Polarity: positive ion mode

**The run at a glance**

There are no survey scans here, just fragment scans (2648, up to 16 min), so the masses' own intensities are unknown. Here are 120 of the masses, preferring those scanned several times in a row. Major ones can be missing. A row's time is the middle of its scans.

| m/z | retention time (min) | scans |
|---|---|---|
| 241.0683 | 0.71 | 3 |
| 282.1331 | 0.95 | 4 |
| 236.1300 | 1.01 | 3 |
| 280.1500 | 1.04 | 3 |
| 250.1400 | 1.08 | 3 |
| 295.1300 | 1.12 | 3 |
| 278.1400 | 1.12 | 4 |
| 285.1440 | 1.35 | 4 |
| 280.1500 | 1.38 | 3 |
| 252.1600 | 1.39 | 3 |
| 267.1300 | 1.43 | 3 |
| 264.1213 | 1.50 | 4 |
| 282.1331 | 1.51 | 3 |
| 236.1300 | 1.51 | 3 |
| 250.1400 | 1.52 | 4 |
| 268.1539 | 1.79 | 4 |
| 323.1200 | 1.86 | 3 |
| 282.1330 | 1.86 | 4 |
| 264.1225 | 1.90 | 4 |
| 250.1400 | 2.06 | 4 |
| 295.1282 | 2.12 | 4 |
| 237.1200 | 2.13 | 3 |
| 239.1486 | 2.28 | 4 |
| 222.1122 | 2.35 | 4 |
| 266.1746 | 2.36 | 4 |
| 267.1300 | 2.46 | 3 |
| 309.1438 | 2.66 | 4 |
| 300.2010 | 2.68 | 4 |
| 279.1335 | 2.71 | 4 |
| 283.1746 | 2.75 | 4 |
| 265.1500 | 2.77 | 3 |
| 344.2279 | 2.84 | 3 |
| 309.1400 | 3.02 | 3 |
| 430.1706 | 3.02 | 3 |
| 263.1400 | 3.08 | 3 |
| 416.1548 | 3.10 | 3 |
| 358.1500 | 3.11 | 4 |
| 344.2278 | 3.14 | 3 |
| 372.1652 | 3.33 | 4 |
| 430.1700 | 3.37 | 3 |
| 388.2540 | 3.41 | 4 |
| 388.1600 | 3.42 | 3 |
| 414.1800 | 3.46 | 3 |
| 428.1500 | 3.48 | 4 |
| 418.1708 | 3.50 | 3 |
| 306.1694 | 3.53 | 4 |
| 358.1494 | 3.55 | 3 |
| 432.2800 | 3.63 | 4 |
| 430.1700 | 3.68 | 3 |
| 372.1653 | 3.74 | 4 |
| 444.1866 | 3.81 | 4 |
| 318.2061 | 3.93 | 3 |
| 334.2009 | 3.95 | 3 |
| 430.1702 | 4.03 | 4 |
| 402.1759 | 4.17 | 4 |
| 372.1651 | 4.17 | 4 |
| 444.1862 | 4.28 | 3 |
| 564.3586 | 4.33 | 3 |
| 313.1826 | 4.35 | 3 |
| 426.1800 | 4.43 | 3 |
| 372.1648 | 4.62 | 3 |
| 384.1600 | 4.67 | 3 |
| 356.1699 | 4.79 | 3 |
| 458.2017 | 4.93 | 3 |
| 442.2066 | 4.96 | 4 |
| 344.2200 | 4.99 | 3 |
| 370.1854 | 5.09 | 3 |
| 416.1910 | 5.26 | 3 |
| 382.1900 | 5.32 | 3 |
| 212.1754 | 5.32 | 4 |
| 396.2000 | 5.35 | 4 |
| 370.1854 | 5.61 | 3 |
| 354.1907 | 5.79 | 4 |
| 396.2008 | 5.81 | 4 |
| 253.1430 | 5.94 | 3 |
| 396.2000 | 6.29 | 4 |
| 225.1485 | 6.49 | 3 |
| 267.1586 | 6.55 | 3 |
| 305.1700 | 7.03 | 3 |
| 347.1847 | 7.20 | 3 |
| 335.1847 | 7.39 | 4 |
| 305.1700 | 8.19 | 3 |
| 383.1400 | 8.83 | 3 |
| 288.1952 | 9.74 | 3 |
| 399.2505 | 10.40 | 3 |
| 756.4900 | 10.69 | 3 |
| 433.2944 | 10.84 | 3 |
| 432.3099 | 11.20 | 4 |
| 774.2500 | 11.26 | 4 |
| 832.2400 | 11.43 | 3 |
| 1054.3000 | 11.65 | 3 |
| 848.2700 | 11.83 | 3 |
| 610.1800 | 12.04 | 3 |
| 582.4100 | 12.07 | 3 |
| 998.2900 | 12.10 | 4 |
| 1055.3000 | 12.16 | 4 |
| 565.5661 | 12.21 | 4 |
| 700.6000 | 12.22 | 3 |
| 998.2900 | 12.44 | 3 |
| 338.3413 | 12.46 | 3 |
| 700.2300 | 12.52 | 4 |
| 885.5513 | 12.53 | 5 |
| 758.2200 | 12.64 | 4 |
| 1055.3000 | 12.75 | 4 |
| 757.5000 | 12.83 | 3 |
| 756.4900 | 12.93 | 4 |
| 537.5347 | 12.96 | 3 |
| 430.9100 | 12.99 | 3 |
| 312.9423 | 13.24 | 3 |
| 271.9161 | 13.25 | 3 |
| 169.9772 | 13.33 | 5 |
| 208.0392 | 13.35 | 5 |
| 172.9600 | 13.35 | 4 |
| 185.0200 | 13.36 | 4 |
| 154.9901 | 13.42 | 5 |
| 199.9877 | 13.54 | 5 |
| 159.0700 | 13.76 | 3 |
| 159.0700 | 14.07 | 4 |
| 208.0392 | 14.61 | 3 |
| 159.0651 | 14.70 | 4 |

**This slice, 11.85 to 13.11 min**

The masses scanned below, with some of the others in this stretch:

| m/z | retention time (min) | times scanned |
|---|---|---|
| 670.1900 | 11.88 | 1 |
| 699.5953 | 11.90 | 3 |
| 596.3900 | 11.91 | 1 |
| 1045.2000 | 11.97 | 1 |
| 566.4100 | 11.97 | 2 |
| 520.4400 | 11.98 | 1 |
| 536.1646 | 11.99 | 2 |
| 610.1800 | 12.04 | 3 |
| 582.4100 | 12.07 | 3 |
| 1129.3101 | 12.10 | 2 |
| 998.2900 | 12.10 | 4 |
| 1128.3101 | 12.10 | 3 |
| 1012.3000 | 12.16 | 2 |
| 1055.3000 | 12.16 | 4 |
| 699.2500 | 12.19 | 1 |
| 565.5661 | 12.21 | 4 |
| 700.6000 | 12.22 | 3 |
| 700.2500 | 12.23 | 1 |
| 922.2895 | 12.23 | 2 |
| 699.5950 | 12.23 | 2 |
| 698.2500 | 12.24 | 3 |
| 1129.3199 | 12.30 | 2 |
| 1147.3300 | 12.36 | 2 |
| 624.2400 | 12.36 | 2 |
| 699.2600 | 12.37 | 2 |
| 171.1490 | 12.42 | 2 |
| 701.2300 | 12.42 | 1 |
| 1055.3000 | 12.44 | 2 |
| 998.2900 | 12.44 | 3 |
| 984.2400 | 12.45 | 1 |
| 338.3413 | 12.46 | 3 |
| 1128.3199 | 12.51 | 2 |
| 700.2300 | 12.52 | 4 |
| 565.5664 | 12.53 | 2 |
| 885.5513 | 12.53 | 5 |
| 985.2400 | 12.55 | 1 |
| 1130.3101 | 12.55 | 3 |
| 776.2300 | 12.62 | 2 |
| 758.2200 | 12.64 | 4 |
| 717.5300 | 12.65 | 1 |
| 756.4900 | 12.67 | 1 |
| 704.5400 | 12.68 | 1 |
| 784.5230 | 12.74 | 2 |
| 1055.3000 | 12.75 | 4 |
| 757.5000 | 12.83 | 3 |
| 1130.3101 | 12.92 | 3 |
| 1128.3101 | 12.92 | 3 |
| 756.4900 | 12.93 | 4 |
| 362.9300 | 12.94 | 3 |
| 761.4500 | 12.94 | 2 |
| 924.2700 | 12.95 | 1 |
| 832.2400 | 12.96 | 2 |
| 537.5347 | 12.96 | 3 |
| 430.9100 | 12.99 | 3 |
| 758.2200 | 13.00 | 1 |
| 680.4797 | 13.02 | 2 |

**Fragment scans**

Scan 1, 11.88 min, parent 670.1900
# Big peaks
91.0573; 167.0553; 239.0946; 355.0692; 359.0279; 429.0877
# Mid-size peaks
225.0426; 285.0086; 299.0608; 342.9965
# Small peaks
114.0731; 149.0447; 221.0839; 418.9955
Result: Reads as siloxane background ion. Confidence 0.95.

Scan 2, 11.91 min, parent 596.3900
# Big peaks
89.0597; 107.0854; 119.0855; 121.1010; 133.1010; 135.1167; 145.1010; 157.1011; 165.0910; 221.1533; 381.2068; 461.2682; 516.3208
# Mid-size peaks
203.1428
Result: Small ions: 165.0910 C10H13O2+, 157.1011 C12H13+, 135.1167 C10H15+, 119.0855 C9H11+, 107.0854 C8H11+, 89.0597 C4H9O2+. Often a marker: 89.0597 (polyethylene glycol unit); isomers are possible. Formula candidates: C29H59NO9P+, score 0.13. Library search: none.

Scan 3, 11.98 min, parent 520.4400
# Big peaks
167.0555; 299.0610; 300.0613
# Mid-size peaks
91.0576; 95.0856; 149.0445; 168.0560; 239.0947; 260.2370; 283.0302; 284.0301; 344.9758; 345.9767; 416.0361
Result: Reads as siloxane background ion. Confidence 0.95.

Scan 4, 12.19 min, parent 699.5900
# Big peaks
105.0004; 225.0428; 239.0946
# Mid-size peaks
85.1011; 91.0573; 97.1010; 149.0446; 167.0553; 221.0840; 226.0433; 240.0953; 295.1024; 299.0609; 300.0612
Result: Small ions: 149.0446 C5H9O5+, 97.1010 C7H13+, 85.1011 C6H13+. No formula scored well. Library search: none.

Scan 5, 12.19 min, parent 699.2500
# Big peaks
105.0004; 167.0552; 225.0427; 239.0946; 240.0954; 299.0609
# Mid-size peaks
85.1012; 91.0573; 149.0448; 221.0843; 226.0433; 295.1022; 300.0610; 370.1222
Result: Reads as siloxane background ion. Confidence 0.95.

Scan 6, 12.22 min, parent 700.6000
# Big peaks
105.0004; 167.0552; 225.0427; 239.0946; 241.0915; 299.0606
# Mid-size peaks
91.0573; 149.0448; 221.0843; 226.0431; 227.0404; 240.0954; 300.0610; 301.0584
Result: No formula scored well. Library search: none.

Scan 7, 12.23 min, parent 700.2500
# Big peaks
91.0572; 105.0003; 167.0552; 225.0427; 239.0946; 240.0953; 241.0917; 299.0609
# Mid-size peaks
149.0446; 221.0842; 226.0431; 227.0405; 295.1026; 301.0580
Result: Small ions: 149.0446 C5H9O5+. No formula scored well. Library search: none.

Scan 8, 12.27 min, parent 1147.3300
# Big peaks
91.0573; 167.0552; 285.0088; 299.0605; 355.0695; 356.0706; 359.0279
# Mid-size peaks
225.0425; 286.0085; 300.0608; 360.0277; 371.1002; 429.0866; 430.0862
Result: Reads as siloxane background ion. Confidence 0.95.

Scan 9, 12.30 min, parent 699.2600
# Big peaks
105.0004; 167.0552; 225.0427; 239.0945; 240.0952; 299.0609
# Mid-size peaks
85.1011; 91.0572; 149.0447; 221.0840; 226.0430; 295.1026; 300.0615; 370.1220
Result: Small ions: 85.1011 C6H13+. No formula scored well. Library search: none.

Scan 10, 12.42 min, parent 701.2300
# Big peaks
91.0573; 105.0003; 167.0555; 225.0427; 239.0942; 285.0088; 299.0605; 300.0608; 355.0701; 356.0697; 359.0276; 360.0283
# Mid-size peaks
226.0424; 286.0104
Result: Reads as siloxane background ion. Confidence 0.95.

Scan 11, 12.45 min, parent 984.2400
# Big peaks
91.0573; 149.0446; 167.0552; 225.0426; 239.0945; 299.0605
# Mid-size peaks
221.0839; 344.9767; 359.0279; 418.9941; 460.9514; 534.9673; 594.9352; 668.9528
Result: Reads as siloxane background ion. Confidence 0.95.

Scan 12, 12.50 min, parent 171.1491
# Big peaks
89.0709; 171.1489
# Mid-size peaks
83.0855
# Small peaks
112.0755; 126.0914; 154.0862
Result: C9H19N2O+; most likely C9H18N2O as [M+H]+. No structure assigned. Confidence 0.96.
Assigned peaks: 171.1489: C9H19N2O+ precursor; 112.0755: C6H10NO+ (C3H9N lost); 89.0709: C3H9N2O+ (C6H10 lost); 83.0855: C6H11+ (C3H8N2O lost)

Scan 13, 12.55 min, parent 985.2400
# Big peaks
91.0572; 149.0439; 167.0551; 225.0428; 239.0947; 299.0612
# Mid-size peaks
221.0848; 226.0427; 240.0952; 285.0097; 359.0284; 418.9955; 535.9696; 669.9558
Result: Reads as siloxane background ion. Confidence 0.95.

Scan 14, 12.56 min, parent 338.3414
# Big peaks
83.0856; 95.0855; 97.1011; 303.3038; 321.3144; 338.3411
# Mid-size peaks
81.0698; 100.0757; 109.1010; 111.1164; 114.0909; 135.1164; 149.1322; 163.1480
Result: C22H44NO+; most likely C22H43NO as [M+H]+. No structure assigned. Confidence 0.95. Class: Fatty Acyls.
Assigned peaks: 338.3411: C22H44NO+ precursor; 321.3144: C22H41O+ (NH3 lost); 303.3038: C22H39+ (H2O + NH3 lost); 163.1480: C12H19+; 149.1322: C11H17+; 135.1164: C10H15+; 114.0909: C6H12NO+; 111.1164: C8H15+; 109.1010: C8H13+; 100.0757: C5H10NO+; 97.1011: C7H13+; 95.0855: C7H11+; 83.0856: C6H11+; 81.0698: C6H9+

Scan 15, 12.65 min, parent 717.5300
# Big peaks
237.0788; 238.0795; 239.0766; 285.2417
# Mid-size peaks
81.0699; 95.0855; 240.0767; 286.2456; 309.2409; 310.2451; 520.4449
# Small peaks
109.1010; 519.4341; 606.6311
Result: Small ions: 109.1010 C8H13+, 95.0855 C7H11+, 81.0699 C6H9+. No formula scored well. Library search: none.

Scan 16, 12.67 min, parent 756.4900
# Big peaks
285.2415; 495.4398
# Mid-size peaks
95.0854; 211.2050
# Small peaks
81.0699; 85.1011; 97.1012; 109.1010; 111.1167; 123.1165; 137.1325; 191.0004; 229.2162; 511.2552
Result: Lipid: SQDG 14:0_14:0 (C37H70O12S, [M+NH4]+).
Assigned peaks: 511.2552: C23H43O10S+; 495.4398: C31H59O4+; 285.2415: C17H33O3+; 211.2050: C14H27O+; 111.1167: C8H15+; 109.1010: C8H13+; 97.1012: C7H13+; 95.0854: C7H11+; 85.1011: C6H13+; 81.0699: C6H9+

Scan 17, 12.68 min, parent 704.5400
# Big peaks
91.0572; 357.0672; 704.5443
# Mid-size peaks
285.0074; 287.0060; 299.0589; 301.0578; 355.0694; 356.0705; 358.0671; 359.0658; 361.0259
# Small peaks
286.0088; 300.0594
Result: No formula scored well. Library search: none.

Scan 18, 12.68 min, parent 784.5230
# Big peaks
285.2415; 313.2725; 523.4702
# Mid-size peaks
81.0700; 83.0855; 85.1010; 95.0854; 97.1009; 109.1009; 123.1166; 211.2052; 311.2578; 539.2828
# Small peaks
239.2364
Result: Fragments are those of a sulfoquinovosyldiacylglycerol. Mass fits SQDG 14:0_16:0, C39H74O12S, as [M+NH4]+.
Assigned peaks: 523.4702: C33H63O4+; 313.2725: C19H37O3+; 311.2578: C19H35O3+; 285.2415: C17H33O3+; 239.2364: C16H31O+; 211.2052: C14H27O+; 123.1166: C9H15+; 109.1009: C8H13+; 97.1009: C7H13+; 95.0854: C7H11+; 85.1010: C6H13+; 83.0855: C6H11+; 81.0700: C6H9+

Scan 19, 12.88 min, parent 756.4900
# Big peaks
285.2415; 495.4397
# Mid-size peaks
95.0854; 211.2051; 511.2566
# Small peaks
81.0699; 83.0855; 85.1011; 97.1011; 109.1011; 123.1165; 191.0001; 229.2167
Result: [M+NH4]+ of SQDG 14:0_14:0, C37H70O12S (rule-based lipid annotation).
Assigned peaks: 511.2566: C23H43O10S+; 495.4397: C31H59O4+; 285.2415: C17H33O3+; 211.2051: C14H27O+; 123.1165: C9H15+; 109.1011: C8H13+; 97.1011: C7H13+; 95.0854: C7H11+; 85.1011: C6H13+; 81.0699: C6H9+

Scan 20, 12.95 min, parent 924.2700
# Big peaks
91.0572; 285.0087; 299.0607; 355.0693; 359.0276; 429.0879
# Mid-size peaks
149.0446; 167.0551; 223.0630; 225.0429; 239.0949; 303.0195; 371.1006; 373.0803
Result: Reads as siloxane background ion. Confidence 0.95.

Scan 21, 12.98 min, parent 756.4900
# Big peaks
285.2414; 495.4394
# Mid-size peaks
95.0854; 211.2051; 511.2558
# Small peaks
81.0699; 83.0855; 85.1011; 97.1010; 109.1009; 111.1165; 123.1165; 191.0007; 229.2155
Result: [M+NH4]+ of SQDG 14:0_14:0, C37H70O12S (rule-based lipid annotation).
Assigned peaks: 511.2558: C23H43O10S+; 495.4394: C31H59O4+; 285.2414: C17H33O3+; 229.2155: C14H29O2+; 211.2051: C14H27O+; 123.1165: C9H15+; 109.1009: C8H13+; 97.1010: C7H13+; 95.0854: C7H11+; 85.1011: C6H13+; 81.0699: C6H9+

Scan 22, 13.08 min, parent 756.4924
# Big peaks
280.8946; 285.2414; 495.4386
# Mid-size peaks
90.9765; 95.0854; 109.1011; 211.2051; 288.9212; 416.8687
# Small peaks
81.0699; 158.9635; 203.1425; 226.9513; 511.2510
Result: Lipid: SQDG 14:0_14:0 (C37H70O12S, [M+NH4]+).
Assigned peaks: 495.4386: C31H59O4+; 285.2414: C17H33O3+; 211.2051: C14H27O+; 203.1425: C14H19O+; 109.1011: C8H13+; 95.0854: C7H11+; 81.0699: C6H9+

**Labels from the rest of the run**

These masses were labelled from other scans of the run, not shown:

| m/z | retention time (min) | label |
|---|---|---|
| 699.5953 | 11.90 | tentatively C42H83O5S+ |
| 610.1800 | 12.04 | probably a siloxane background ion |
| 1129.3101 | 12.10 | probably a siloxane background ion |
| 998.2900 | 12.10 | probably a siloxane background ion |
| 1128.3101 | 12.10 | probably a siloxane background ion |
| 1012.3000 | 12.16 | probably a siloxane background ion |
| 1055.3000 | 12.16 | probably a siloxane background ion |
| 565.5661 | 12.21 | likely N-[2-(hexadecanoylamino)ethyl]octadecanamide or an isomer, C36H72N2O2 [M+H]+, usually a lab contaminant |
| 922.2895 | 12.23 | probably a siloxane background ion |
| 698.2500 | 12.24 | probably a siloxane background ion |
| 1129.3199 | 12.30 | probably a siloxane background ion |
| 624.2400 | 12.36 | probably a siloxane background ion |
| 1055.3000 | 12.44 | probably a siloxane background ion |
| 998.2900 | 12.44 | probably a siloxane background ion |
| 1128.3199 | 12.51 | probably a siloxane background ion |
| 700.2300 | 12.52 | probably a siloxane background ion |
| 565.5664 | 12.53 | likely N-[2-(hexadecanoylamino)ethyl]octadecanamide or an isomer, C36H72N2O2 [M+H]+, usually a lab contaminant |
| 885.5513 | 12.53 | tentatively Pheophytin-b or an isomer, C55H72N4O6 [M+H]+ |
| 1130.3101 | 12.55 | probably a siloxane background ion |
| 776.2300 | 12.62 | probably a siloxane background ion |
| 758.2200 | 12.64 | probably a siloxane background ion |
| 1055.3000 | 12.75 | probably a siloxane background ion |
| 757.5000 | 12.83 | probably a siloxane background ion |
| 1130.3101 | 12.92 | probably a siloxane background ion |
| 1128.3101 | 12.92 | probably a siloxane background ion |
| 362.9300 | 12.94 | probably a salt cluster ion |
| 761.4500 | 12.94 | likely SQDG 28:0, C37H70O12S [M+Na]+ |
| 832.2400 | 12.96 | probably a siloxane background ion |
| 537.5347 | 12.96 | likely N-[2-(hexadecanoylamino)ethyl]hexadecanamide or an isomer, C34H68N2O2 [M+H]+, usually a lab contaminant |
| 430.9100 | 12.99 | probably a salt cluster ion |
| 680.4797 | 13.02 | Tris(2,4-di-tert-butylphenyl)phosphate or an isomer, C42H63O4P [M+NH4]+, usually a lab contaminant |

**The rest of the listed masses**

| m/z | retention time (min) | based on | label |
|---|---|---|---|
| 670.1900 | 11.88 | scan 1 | probably a siloxane background ion |
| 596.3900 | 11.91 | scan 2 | unlabelled |
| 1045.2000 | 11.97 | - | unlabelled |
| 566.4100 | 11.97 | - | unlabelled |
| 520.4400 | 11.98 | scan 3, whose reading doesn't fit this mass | unlabelled |
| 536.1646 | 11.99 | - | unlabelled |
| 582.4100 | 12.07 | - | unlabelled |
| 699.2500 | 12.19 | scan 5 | probably a siloxane background ion |
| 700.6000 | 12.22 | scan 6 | unlabelled |
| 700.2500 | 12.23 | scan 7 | unlabelled |
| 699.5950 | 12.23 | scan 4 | unlabelled |
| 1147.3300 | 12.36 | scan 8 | probably a siloxane background ion |
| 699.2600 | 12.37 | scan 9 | unlabelled |
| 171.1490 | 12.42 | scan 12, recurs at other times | probably C9H18N2O [M+H]+ (perhaps background, or a peak's tail) |
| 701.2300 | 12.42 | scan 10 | probably a siloxane background ion |
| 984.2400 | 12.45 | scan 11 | probably a siloxane background ion |
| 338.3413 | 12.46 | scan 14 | probably C22H43NO [M+H]+ |
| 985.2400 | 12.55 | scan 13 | probably a siloxane background ion |
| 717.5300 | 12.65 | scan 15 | unlabelled |
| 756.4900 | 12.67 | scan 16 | SQDG 14:0_14:0, C37H70O12S [M+NH4]+ |
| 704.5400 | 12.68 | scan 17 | unlabelled |
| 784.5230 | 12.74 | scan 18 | SQDG 14:0_16:0, C39H74O12S [M+NH4]+ |
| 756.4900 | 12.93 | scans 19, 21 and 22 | SQDG 14:0_14:0, C37H70O12S [M+NH4]+ |
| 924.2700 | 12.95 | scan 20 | probably a siloxane background ion |
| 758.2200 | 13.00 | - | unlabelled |